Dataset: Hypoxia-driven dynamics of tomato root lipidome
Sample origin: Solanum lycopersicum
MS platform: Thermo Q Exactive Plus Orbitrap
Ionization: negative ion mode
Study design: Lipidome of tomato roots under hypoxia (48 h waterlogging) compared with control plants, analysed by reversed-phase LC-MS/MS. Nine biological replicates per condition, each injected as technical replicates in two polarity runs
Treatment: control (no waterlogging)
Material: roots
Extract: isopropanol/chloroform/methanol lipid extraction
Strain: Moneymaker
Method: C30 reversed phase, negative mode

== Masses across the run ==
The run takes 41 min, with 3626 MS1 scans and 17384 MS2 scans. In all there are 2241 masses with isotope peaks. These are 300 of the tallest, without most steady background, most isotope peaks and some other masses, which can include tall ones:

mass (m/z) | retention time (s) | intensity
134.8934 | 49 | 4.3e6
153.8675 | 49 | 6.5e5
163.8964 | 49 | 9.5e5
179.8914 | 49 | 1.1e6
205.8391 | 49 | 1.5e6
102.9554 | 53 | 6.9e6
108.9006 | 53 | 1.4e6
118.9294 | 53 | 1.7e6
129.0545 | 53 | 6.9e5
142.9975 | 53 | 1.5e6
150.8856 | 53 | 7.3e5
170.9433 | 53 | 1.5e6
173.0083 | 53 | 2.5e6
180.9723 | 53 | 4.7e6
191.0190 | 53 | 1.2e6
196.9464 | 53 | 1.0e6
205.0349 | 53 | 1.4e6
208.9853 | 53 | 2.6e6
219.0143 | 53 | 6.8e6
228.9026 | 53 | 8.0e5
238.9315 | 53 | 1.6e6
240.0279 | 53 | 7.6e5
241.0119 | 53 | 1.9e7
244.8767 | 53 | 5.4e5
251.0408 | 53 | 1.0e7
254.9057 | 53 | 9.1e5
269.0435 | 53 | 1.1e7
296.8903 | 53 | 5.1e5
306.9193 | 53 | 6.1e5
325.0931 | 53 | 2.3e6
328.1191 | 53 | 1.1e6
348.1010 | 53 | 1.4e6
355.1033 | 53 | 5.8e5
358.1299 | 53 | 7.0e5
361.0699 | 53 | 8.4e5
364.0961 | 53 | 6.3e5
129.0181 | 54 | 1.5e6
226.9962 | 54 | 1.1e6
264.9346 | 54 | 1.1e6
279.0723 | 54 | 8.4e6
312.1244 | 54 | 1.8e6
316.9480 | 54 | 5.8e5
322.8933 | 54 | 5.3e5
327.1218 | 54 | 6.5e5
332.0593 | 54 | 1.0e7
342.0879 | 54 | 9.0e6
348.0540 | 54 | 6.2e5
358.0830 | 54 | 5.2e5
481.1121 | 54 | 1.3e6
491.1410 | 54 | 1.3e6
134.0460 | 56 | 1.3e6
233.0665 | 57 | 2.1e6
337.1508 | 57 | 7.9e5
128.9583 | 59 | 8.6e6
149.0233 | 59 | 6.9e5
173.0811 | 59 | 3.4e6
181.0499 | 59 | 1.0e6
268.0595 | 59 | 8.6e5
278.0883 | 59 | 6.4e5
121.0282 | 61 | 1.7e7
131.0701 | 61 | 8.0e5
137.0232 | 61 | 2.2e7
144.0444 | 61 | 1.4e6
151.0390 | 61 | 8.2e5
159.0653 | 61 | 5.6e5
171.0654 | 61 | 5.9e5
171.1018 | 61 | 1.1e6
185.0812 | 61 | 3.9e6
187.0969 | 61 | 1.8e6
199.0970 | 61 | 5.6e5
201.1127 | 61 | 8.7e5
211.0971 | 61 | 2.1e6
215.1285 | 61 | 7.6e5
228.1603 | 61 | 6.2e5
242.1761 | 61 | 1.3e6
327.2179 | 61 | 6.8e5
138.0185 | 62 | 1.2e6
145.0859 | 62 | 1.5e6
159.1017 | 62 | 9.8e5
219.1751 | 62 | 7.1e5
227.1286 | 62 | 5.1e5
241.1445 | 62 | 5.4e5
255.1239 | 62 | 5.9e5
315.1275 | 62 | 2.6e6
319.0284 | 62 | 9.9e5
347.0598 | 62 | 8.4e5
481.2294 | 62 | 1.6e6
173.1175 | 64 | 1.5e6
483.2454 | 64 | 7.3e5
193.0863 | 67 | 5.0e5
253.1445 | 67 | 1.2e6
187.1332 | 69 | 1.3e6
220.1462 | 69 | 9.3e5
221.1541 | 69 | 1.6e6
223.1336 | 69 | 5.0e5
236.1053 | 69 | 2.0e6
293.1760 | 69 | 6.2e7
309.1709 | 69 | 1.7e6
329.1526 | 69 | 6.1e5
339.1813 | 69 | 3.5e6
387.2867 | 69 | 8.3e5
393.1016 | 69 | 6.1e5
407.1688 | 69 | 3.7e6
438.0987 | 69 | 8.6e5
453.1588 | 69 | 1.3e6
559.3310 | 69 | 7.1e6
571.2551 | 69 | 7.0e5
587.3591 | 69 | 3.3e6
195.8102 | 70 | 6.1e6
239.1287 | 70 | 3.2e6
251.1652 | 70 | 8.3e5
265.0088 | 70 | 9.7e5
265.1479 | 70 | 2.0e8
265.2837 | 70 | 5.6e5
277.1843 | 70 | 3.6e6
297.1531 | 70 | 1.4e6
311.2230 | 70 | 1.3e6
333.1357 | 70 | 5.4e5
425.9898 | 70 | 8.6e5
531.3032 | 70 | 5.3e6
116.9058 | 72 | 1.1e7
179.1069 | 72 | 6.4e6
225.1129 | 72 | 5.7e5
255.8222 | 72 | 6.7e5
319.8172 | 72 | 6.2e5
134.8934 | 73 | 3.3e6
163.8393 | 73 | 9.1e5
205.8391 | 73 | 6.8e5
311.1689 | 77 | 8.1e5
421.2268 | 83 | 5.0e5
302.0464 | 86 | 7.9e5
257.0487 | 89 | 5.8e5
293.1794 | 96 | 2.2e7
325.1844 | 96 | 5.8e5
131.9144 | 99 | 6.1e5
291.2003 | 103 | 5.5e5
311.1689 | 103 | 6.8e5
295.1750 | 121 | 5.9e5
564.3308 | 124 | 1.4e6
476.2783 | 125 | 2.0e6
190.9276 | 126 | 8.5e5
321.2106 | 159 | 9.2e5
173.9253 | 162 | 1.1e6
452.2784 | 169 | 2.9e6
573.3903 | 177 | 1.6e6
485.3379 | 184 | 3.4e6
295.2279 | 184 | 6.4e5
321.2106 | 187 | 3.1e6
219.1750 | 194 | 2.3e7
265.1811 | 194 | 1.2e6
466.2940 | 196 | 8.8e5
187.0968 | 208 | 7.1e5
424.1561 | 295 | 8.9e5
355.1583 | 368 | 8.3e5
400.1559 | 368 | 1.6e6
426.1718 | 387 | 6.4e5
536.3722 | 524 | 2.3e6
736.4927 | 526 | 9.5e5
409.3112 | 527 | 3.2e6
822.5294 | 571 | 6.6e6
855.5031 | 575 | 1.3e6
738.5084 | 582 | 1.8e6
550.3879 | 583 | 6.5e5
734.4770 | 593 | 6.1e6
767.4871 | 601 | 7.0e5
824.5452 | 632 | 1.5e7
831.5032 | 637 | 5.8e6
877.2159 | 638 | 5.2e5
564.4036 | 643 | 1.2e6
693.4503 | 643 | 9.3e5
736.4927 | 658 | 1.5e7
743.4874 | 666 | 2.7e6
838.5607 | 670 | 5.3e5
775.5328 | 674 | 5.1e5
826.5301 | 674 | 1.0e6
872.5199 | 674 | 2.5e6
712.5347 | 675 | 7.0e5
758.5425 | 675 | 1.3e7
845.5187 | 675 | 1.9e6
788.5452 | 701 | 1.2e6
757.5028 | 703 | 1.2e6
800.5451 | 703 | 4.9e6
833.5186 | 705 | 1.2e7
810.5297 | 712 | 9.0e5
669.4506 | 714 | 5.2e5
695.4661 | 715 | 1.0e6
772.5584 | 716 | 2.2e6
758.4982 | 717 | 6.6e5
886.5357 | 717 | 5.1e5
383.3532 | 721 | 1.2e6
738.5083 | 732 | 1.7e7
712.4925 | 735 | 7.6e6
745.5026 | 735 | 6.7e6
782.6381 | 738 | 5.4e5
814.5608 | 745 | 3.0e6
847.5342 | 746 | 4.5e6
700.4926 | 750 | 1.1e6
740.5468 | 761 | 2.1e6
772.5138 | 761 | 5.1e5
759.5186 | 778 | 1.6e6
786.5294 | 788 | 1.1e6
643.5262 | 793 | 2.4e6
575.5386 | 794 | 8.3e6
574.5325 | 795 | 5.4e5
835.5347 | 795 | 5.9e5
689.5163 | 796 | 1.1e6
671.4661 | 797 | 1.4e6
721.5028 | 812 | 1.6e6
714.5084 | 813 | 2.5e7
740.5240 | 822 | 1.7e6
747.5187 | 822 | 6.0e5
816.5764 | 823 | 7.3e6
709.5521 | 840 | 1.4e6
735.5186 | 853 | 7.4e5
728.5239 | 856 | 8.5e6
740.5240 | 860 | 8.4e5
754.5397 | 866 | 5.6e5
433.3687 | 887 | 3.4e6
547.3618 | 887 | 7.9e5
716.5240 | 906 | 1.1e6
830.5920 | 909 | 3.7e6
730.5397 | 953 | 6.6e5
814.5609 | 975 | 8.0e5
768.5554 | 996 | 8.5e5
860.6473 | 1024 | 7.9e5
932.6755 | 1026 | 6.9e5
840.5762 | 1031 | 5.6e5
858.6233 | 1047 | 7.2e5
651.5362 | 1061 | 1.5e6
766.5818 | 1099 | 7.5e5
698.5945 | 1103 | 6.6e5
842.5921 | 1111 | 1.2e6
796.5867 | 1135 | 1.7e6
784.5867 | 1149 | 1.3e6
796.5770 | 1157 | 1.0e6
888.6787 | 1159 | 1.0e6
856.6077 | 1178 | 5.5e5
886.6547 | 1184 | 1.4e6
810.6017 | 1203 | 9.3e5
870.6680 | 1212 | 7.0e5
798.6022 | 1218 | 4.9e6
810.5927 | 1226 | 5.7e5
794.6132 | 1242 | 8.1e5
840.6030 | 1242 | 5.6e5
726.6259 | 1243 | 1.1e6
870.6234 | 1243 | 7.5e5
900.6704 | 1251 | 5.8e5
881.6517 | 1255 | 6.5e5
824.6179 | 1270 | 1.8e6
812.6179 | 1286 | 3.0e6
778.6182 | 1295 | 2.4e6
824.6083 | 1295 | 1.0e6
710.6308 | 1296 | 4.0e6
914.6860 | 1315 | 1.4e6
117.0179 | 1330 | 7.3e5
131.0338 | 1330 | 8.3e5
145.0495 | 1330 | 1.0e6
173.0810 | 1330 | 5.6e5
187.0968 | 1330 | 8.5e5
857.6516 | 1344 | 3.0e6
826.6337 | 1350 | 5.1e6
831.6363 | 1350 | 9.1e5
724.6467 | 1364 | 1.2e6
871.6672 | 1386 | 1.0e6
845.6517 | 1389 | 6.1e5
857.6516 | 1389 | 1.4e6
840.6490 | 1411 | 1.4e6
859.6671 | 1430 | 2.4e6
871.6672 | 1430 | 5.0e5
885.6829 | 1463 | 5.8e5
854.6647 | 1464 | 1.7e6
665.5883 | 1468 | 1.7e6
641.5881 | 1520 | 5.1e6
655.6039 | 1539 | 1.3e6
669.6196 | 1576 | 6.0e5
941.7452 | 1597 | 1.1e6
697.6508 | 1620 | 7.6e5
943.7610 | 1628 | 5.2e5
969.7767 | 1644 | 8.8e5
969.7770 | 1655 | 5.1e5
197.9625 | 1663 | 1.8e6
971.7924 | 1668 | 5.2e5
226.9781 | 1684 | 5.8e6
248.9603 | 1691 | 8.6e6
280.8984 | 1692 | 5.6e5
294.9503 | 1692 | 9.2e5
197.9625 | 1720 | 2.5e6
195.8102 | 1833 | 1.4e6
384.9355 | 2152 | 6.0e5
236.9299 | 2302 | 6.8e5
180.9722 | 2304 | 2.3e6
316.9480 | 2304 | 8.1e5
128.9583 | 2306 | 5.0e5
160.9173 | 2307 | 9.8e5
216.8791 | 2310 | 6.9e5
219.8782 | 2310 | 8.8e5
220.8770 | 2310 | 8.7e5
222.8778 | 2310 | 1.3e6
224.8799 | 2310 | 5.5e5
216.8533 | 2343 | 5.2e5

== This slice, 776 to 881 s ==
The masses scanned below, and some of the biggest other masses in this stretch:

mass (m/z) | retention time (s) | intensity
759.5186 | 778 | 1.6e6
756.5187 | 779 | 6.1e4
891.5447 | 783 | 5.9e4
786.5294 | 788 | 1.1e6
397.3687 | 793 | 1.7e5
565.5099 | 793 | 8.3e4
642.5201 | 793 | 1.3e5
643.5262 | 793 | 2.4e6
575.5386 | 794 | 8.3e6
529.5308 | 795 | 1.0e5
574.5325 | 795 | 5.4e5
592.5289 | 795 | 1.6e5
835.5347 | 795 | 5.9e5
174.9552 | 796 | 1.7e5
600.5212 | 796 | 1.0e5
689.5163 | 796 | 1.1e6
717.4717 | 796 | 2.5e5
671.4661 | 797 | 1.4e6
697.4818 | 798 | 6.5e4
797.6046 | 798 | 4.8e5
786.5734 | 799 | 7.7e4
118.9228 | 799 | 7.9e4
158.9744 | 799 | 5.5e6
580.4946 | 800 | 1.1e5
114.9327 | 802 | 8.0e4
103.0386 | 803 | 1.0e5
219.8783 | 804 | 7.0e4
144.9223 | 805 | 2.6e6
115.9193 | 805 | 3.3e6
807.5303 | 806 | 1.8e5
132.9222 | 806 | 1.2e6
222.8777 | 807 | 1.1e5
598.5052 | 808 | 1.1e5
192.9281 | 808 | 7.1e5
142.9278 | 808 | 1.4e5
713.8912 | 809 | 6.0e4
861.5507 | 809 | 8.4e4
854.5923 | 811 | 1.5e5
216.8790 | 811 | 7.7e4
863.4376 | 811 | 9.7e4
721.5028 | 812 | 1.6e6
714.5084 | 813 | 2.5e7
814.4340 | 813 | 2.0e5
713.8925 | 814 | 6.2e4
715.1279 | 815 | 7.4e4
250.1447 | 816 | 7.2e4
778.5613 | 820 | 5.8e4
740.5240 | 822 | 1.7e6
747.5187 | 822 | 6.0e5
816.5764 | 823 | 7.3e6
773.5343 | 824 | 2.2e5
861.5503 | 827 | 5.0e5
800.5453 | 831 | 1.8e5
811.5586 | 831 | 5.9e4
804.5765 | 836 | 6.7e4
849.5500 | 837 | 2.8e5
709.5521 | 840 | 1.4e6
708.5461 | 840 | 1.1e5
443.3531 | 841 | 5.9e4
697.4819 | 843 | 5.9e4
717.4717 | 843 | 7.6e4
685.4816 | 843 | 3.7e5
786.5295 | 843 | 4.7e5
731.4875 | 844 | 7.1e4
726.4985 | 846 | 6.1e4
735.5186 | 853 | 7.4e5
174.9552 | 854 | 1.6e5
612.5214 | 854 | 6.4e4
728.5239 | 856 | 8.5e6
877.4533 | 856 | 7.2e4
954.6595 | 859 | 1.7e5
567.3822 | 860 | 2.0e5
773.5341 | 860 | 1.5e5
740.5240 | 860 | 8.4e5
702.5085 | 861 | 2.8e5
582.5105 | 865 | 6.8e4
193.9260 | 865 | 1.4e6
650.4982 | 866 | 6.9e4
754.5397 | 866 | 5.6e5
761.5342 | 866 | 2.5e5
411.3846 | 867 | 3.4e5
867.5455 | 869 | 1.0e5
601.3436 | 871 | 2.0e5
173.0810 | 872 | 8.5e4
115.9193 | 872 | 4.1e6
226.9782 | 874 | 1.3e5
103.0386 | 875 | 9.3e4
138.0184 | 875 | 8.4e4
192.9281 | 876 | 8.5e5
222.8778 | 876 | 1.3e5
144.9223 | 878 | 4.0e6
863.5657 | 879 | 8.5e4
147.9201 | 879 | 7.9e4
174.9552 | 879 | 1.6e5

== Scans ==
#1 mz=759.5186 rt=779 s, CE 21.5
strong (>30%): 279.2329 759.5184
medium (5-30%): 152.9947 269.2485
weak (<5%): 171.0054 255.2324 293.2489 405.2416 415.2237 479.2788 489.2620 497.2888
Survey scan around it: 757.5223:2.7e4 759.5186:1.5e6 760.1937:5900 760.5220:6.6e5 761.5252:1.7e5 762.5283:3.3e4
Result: PG 17:0_18:2, C41H77O10P, [M-H]-; phosphatidylglycerol (or its isomer BMP) by its class-specific fragments. Double-bond positions are not determined.
Peaks: 269.2485: C17H33O2-; 279.2329: C18H31O2-; 405.2416: C20H38O6P-; 497.2888: C23H46O9P-; 759.5184: precursor

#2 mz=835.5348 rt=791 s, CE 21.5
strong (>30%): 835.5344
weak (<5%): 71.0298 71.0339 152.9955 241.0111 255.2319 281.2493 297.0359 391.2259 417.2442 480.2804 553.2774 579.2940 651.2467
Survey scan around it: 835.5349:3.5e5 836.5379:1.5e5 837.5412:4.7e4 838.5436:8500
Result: Fragments are those of a phosphatidylinositol. Mass fits PI 16:0_18:1, C43H81O13P, as [M-H]-.
Peaks: 152.9955: C3H6O5P-; 241.0111: C6H10O8P-; 255.2319: C16H31O2-; 281.2493: C18H33O2-; 391.2259: C19H36O6P-; 417.2442: C28H33O3-; 553.2774: C25H46O11P-; 579.2940: C27H48O11P-; 835.5344: precursor

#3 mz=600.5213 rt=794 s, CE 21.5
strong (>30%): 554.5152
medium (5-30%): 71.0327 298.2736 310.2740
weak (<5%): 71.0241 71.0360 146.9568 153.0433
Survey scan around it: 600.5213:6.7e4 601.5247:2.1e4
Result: Ion formula C35H70NO6-; adduct and structure open. (p = 0.99). Class: Sphingolipids.
Peaks: 310.2740: C19H36NO2-; 554.5152: C34H68NO4-

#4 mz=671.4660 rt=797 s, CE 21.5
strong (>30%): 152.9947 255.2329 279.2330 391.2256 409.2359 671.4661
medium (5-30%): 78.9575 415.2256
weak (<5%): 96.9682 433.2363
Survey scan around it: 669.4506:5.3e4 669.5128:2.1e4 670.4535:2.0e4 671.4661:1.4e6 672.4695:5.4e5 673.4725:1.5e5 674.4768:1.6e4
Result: Level 3: PA 16:0_18:2 | C37H69O8P | [M-H]-. Double-bond positions are not determined.
Peaks: 255.2329: C16H31O2-; 279.2330: C18H31O2-; 391.2256: C19H36O6P-; 409.2359: C19H38O7P-; 415.2256: C21H36O6P-; 671.4661: precursor

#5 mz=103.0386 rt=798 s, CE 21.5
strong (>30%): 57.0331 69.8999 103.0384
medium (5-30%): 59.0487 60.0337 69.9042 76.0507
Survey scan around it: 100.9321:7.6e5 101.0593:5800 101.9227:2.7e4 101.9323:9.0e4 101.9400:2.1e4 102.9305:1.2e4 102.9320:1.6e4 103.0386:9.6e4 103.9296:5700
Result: Mass differences fit HNCO to 60.0337, CO2 to 59.0487, CH2O2 to 57.0331.

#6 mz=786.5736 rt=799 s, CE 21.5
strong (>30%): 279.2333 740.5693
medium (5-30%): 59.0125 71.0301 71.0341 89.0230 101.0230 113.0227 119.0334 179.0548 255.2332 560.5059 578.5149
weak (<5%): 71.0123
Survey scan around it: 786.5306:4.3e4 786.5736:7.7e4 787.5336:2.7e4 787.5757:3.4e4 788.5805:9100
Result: Ion formula C43H80NO11-; adduct and structure open. (p = 0.95). Class: Sphingolipids.
Peaks: 255.2332: C16H31O2-; 279.2333: C18H31O2-; 560.5059: C36H66NO3-; 578.5149: C36H68NO4-; 740.5693: C42H78NO9-

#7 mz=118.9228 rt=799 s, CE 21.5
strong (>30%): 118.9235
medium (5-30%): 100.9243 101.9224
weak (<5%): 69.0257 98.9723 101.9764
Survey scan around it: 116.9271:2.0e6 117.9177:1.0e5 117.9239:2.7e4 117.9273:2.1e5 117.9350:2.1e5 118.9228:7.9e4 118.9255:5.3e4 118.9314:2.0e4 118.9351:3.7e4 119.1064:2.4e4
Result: Reads as inorganic or metal-containing ion. (p = 0.65) The spectrum may be mixed.

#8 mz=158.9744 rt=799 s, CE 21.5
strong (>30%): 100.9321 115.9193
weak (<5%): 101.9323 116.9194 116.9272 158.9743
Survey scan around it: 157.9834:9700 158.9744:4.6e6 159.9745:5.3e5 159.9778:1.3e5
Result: Reads as inorganic or metal-containing ion. (p = 0.80)

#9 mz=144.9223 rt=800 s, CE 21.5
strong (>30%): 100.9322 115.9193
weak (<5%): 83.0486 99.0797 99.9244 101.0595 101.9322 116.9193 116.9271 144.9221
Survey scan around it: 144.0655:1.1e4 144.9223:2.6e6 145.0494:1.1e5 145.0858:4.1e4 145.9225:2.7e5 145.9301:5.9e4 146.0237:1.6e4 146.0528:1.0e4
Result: Reads as inorganic or metal-containing ion. (p = 0.80)

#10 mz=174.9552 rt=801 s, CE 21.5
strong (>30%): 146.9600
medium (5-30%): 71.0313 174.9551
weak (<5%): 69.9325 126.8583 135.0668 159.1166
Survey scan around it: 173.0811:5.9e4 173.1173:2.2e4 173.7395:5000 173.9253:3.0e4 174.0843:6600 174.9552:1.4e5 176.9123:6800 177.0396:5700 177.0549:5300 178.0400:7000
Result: Reads as inorganic or metal-containing ion. (p = 0.65)

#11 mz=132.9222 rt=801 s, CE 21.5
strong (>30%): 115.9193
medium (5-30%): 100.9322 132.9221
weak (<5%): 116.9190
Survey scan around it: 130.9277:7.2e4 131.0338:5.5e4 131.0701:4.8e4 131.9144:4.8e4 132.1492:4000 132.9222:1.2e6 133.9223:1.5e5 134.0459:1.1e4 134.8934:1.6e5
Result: Reads as inorganic or metal-containing ion. A better scan would help confirm this. (p = 0.78)

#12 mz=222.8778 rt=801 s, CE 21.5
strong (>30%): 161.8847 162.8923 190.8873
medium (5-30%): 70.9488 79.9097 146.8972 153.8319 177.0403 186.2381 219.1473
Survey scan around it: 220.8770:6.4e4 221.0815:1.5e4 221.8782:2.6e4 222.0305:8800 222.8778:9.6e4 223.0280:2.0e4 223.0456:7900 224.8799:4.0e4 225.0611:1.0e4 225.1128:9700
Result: Reads as inorganic or metal-containing ion. (p = 0.80)

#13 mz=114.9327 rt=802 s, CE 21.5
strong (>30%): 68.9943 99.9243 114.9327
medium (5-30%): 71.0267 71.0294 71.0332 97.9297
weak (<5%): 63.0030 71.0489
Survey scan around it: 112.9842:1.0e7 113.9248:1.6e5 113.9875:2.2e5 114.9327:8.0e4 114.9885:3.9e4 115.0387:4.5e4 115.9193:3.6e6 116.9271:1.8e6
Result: Reads as inorganic or metal-containing ion. A better scan would help confirm this. (p = 0.78) The spectrum may be mixed.

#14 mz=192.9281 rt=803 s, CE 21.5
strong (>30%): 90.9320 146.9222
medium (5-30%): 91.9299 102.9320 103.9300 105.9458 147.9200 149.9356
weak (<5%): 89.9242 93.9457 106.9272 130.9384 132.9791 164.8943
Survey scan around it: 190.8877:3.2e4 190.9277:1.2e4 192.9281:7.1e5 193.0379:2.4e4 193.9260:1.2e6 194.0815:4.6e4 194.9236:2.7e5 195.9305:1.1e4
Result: Reads as inorganic or metal-containing ion. (p = 0.80)

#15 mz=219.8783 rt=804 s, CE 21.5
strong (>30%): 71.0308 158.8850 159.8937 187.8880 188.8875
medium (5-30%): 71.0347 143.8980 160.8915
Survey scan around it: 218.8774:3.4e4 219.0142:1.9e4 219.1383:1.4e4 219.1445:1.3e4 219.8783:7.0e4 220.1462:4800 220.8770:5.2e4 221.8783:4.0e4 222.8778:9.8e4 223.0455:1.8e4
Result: Reads as inorganic or metal-containing ion. (p = 0.80)

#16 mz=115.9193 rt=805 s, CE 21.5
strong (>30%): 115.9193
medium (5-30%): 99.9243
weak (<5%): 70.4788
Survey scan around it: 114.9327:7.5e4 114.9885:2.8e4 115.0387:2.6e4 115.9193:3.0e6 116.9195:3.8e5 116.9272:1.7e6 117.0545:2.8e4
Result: Reads as inorganic or metal-containing ion. A better scan would help confirm this. (p = 0.78)

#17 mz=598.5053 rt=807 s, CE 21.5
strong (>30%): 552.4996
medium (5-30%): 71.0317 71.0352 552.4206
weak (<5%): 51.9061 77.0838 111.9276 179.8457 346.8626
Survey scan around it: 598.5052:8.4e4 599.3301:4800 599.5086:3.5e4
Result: Ion formula C35H68NO6-; adduct and structure open. A better scan would help confirm this. (p = 0.97).
Peaks: 552.4996: C34H66NO4-

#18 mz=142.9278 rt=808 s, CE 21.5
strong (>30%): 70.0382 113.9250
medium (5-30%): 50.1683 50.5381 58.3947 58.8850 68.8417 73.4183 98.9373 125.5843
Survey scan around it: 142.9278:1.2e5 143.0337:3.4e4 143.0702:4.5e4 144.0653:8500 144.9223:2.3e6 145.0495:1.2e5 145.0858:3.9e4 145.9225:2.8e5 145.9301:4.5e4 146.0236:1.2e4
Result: Reads as inorganic or metal-containing ion. (p = 0.80)

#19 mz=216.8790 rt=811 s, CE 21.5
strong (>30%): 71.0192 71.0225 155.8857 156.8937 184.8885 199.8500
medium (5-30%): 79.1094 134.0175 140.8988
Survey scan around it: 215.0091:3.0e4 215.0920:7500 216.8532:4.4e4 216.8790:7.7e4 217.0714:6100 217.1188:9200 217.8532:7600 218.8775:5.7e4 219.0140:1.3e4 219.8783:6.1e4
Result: Reads as inorganic or metal-containing ion. (p = 0.80)

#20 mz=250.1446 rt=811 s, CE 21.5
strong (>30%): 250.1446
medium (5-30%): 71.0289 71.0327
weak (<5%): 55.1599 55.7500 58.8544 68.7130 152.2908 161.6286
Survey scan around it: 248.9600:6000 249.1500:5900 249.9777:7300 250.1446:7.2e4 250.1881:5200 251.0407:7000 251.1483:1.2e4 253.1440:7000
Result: Reads as inorganic or metal-containing ion. A better scan would help confirm this. (p = 0.78)

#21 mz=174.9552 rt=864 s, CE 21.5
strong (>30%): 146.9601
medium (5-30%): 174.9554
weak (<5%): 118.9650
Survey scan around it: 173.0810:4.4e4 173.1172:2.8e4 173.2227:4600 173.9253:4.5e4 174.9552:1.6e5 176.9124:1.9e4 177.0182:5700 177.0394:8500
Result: Reads as calcium adduct ion (CaC3H3O6-). (p = 0.89)

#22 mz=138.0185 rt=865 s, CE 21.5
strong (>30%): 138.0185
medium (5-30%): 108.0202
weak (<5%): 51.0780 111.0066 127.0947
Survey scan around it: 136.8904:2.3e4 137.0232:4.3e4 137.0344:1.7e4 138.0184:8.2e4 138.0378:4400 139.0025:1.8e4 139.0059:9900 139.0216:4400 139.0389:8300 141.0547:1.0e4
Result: Reads as inorganic or metal-containing ion. A better scan would help confirm this. (p = 0.78)

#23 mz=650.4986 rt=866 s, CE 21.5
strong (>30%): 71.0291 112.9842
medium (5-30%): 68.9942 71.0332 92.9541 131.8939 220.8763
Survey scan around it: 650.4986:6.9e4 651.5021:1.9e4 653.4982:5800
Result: Best ion formula, uncertain: C36H69NNaO7-. Another ion of the same compound would help confirm this.

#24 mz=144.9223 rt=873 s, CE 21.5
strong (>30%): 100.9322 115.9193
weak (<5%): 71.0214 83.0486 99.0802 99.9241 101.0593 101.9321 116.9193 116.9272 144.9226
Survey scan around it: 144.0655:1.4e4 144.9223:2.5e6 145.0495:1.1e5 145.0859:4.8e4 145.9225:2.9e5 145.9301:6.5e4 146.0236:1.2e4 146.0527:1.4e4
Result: Reads as inorganic or metal-containing ion. (p = 0.80)

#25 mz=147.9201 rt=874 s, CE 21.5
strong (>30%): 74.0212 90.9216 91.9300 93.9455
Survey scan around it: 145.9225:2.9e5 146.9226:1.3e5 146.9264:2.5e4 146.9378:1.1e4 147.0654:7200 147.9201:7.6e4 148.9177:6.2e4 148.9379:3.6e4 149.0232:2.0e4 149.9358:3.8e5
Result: Reads as inorganic or metal-containing ion. (p = 0.65)

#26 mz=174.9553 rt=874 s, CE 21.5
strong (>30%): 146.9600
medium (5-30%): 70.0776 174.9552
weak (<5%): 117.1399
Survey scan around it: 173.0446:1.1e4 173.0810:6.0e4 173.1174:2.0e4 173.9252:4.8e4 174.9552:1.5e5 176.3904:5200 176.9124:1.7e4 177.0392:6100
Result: Reads as inorganic or metal-containing ion. A better scan would help confirm this. (p = 0.78)

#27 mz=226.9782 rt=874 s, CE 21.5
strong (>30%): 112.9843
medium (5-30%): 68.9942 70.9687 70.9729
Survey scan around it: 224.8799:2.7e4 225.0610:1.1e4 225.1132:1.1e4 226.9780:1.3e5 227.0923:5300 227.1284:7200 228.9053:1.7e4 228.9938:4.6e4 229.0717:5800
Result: Reads as inorganic or metal-containing ion. A better scan would help confirm this. (p = 0.78)

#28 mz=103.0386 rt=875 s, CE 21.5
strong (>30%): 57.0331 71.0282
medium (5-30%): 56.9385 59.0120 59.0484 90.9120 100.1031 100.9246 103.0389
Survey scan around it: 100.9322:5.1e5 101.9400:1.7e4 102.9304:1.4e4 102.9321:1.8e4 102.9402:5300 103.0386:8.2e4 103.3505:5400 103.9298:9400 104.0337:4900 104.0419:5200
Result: Mass differences fit CO2 to 59.0484, CH2O2 to 57.0331.

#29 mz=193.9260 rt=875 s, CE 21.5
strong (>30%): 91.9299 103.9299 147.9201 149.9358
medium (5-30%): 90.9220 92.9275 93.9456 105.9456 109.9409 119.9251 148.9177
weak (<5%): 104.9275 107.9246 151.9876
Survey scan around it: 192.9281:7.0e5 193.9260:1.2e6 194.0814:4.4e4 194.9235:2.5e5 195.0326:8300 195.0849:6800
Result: Reads as inorganic or metal-containing ion. (p = 0.80)

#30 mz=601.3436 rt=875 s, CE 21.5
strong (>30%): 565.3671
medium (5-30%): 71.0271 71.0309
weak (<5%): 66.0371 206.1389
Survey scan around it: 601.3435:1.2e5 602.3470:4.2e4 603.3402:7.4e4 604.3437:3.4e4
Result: Ranked ion formulas (unconfirmed): C33H55Cl2O5- 0.13. Mass differences fit HCl to 565.3671.

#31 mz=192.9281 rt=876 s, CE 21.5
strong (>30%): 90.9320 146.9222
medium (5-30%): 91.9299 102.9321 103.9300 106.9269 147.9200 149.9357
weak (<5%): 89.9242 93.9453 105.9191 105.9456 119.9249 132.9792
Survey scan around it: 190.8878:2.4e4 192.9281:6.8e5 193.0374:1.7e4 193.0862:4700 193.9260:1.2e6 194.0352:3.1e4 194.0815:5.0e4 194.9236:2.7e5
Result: Reads as inorganic or metal-containing ion. (p = 0.80)

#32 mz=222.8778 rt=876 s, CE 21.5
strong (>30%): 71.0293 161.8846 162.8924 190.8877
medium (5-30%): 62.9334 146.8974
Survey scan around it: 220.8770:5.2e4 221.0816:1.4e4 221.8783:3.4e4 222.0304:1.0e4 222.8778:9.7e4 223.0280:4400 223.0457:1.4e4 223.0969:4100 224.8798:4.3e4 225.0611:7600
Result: Reads as inorganic or metal-containing ion. (p = 0.80)

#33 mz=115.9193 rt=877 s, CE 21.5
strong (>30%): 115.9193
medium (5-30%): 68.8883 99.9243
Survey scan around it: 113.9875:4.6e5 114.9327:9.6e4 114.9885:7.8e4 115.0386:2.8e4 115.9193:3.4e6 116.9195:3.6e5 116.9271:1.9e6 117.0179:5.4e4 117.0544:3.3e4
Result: Reads as inorganic or metal-containing ion. A better scan would help confirm this. (p = 0.78)

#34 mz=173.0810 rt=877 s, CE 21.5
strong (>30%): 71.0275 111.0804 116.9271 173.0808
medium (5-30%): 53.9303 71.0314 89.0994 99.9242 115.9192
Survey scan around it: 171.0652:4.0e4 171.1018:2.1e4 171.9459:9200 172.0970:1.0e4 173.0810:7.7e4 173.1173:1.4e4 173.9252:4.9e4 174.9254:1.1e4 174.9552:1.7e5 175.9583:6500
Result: Reads as inorganic or metal-containing ion. A better scan would help confirm this. (p = 0.78)

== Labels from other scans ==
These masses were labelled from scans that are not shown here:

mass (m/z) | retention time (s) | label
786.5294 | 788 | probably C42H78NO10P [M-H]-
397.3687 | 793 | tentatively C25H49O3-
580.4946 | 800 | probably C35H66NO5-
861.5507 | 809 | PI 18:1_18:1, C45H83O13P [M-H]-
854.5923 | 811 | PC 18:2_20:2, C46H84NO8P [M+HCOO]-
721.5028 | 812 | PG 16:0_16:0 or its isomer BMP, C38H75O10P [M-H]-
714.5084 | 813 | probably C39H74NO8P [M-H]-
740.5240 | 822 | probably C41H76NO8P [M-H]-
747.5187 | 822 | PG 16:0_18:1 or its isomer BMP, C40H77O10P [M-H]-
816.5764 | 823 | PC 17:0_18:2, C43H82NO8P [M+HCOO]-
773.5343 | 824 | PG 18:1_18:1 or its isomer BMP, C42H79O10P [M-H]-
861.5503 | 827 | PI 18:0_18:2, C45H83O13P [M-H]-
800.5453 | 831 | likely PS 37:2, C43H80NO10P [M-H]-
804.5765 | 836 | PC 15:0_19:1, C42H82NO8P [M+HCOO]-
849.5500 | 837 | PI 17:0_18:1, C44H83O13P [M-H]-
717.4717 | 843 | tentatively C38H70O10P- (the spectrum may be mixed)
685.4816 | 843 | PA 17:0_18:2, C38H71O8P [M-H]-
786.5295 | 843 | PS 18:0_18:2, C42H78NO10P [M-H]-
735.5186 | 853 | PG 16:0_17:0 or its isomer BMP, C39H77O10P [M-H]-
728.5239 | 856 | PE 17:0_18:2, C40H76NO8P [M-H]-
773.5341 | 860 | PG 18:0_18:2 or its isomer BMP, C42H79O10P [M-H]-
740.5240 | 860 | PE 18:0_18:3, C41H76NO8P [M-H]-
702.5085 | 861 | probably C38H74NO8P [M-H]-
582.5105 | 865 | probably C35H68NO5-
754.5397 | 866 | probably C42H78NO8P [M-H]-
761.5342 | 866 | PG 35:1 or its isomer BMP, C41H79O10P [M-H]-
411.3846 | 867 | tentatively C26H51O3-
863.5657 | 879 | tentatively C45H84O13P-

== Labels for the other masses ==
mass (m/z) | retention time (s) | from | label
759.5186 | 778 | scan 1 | PG 17:0_18:2 or its isomer BMP, C41H77O10P [M-H]-
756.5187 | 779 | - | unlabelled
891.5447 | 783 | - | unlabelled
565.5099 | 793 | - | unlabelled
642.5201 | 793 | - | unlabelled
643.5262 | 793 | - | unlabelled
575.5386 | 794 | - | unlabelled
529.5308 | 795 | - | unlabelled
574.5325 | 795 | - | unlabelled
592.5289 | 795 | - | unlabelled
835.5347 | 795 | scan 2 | PI 16:0_18:1, C43H81O13P [M-H]-
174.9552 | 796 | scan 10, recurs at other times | probably an inorganic or metal-containing ion (perhaps background, or a peak's tail)
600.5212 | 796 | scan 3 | C35H70NO6-
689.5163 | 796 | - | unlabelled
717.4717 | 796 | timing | probably [M+HCOO]- of the molecule that gives 671.4661 (PA 16:0_18:2)
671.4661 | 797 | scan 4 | PA 16:0_18:2, C37H69O8P [M-H]-
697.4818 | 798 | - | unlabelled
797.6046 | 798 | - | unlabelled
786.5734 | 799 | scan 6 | C43H80NO11-
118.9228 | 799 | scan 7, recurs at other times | probably an inorganic or metal-containing ion (perhaps background, or a peak's tail)
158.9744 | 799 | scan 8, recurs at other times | probably an inorganic or metal-containing ion (perhaps background, or a peak's tail)
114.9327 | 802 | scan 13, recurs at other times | probably an inorganic or metal-containing ion (perhaps background, or a peak's tail)
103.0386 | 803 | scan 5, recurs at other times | unlabelled (perhaps background, or a peak's tail)
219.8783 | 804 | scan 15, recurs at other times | probably an inorganic or metal-containing ion (perhaps background, or a peak's tail)
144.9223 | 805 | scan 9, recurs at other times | probably an inorganic or metal-containing ion (perhaps background, or a peak's tail)
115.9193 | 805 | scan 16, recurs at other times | probably an inorganic or metal-containing ion (perhaps background, or a peak's tail)
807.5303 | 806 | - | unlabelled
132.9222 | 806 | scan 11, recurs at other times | probably an inorganic or metal-containing ion (perhaps background, or a peak's tail)
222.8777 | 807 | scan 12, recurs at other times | probably an inorganic or metal-containing ion (perhaps background, or a peak's tail)
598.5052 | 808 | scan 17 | probably C35H68NO6-
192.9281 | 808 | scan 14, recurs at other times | probably an inorganic or metal-containing ion (perhaps background, or a peak's tail)
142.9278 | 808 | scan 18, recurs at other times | probably an inorganic or metal-containing ion (perhaps background, or a peak's tail)
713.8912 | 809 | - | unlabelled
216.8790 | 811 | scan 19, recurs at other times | probably an inorganic or metal-containing ion (perhaps background, or a peak's tail)
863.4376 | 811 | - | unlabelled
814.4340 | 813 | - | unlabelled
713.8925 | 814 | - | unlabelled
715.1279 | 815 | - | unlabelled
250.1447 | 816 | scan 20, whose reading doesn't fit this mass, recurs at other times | unlabelled (perhaps background, or a peak's tail)
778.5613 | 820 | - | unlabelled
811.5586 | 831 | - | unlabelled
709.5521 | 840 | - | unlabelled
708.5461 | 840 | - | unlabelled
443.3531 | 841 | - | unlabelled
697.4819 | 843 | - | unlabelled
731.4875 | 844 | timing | probably [M+HCOO]- of the molecule that gives 685.4816 (PA 17:0_18:2)
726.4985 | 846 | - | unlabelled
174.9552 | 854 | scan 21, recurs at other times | probably a calcium adduct ion (perhaps background, or a peak's tail)
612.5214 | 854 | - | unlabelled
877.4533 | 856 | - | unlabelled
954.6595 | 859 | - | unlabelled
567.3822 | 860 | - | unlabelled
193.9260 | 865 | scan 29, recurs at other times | probably an inorganic or metal-containing ion (perhaps background, or a peak's tail)
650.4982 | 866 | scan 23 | tentatively C36H69NNaO7-
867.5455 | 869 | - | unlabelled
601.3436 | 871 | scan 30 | unlabelled
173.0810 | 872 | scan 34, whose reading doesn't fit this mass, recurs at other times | unlabelled (perhaps background, or a peak's tail)
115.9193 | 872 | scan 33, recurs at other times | probably an inorganic or metal-containing ion (perhaps background, or a peak's tail)
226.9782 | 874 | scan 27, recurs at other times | probably an inorganic or metal-containing ion (perhaps background, or a peak's tail)
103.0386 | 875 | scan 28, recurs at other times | unlabelled (perhaps background, or a peak's tail)
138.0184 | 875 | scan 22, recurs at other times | probably an inorganic or metal-containing ion (perhaps background, or a peak's tail)
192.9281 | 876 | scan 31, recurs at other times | probably an inorganic or metal-containing ion (perhaps background, or a peak's tail)
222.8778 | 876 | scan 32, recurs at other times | probably an inorganic or metal-containing ion (perhaps background, or a peak's tail)
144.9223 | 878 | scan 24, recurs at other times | probably an inorganic or metal-containing ion (perhaps background, or a peak's tail)
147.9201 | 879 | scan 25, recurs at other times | probably an inorganic or metal-containing ion (perhaps background, or a peak's tail)
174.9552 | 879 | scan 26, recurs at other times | probably an inorganic or metal-containing ion (perhaps background, or a peak's tail)

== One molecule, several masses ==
- At 797 s, 2 masses probably come from one molecule, PA 16:0_18:2 (C37H69O8P): 671.4661 [M-H]- and 717.4717 [M+HCOO]-.
- At 843 s, 2 masses probably come from one molecule, PA 17:0_18:2 (C38H71O8P): 685.4816 [M-H]- and 731.4875 [M+HCOO]-.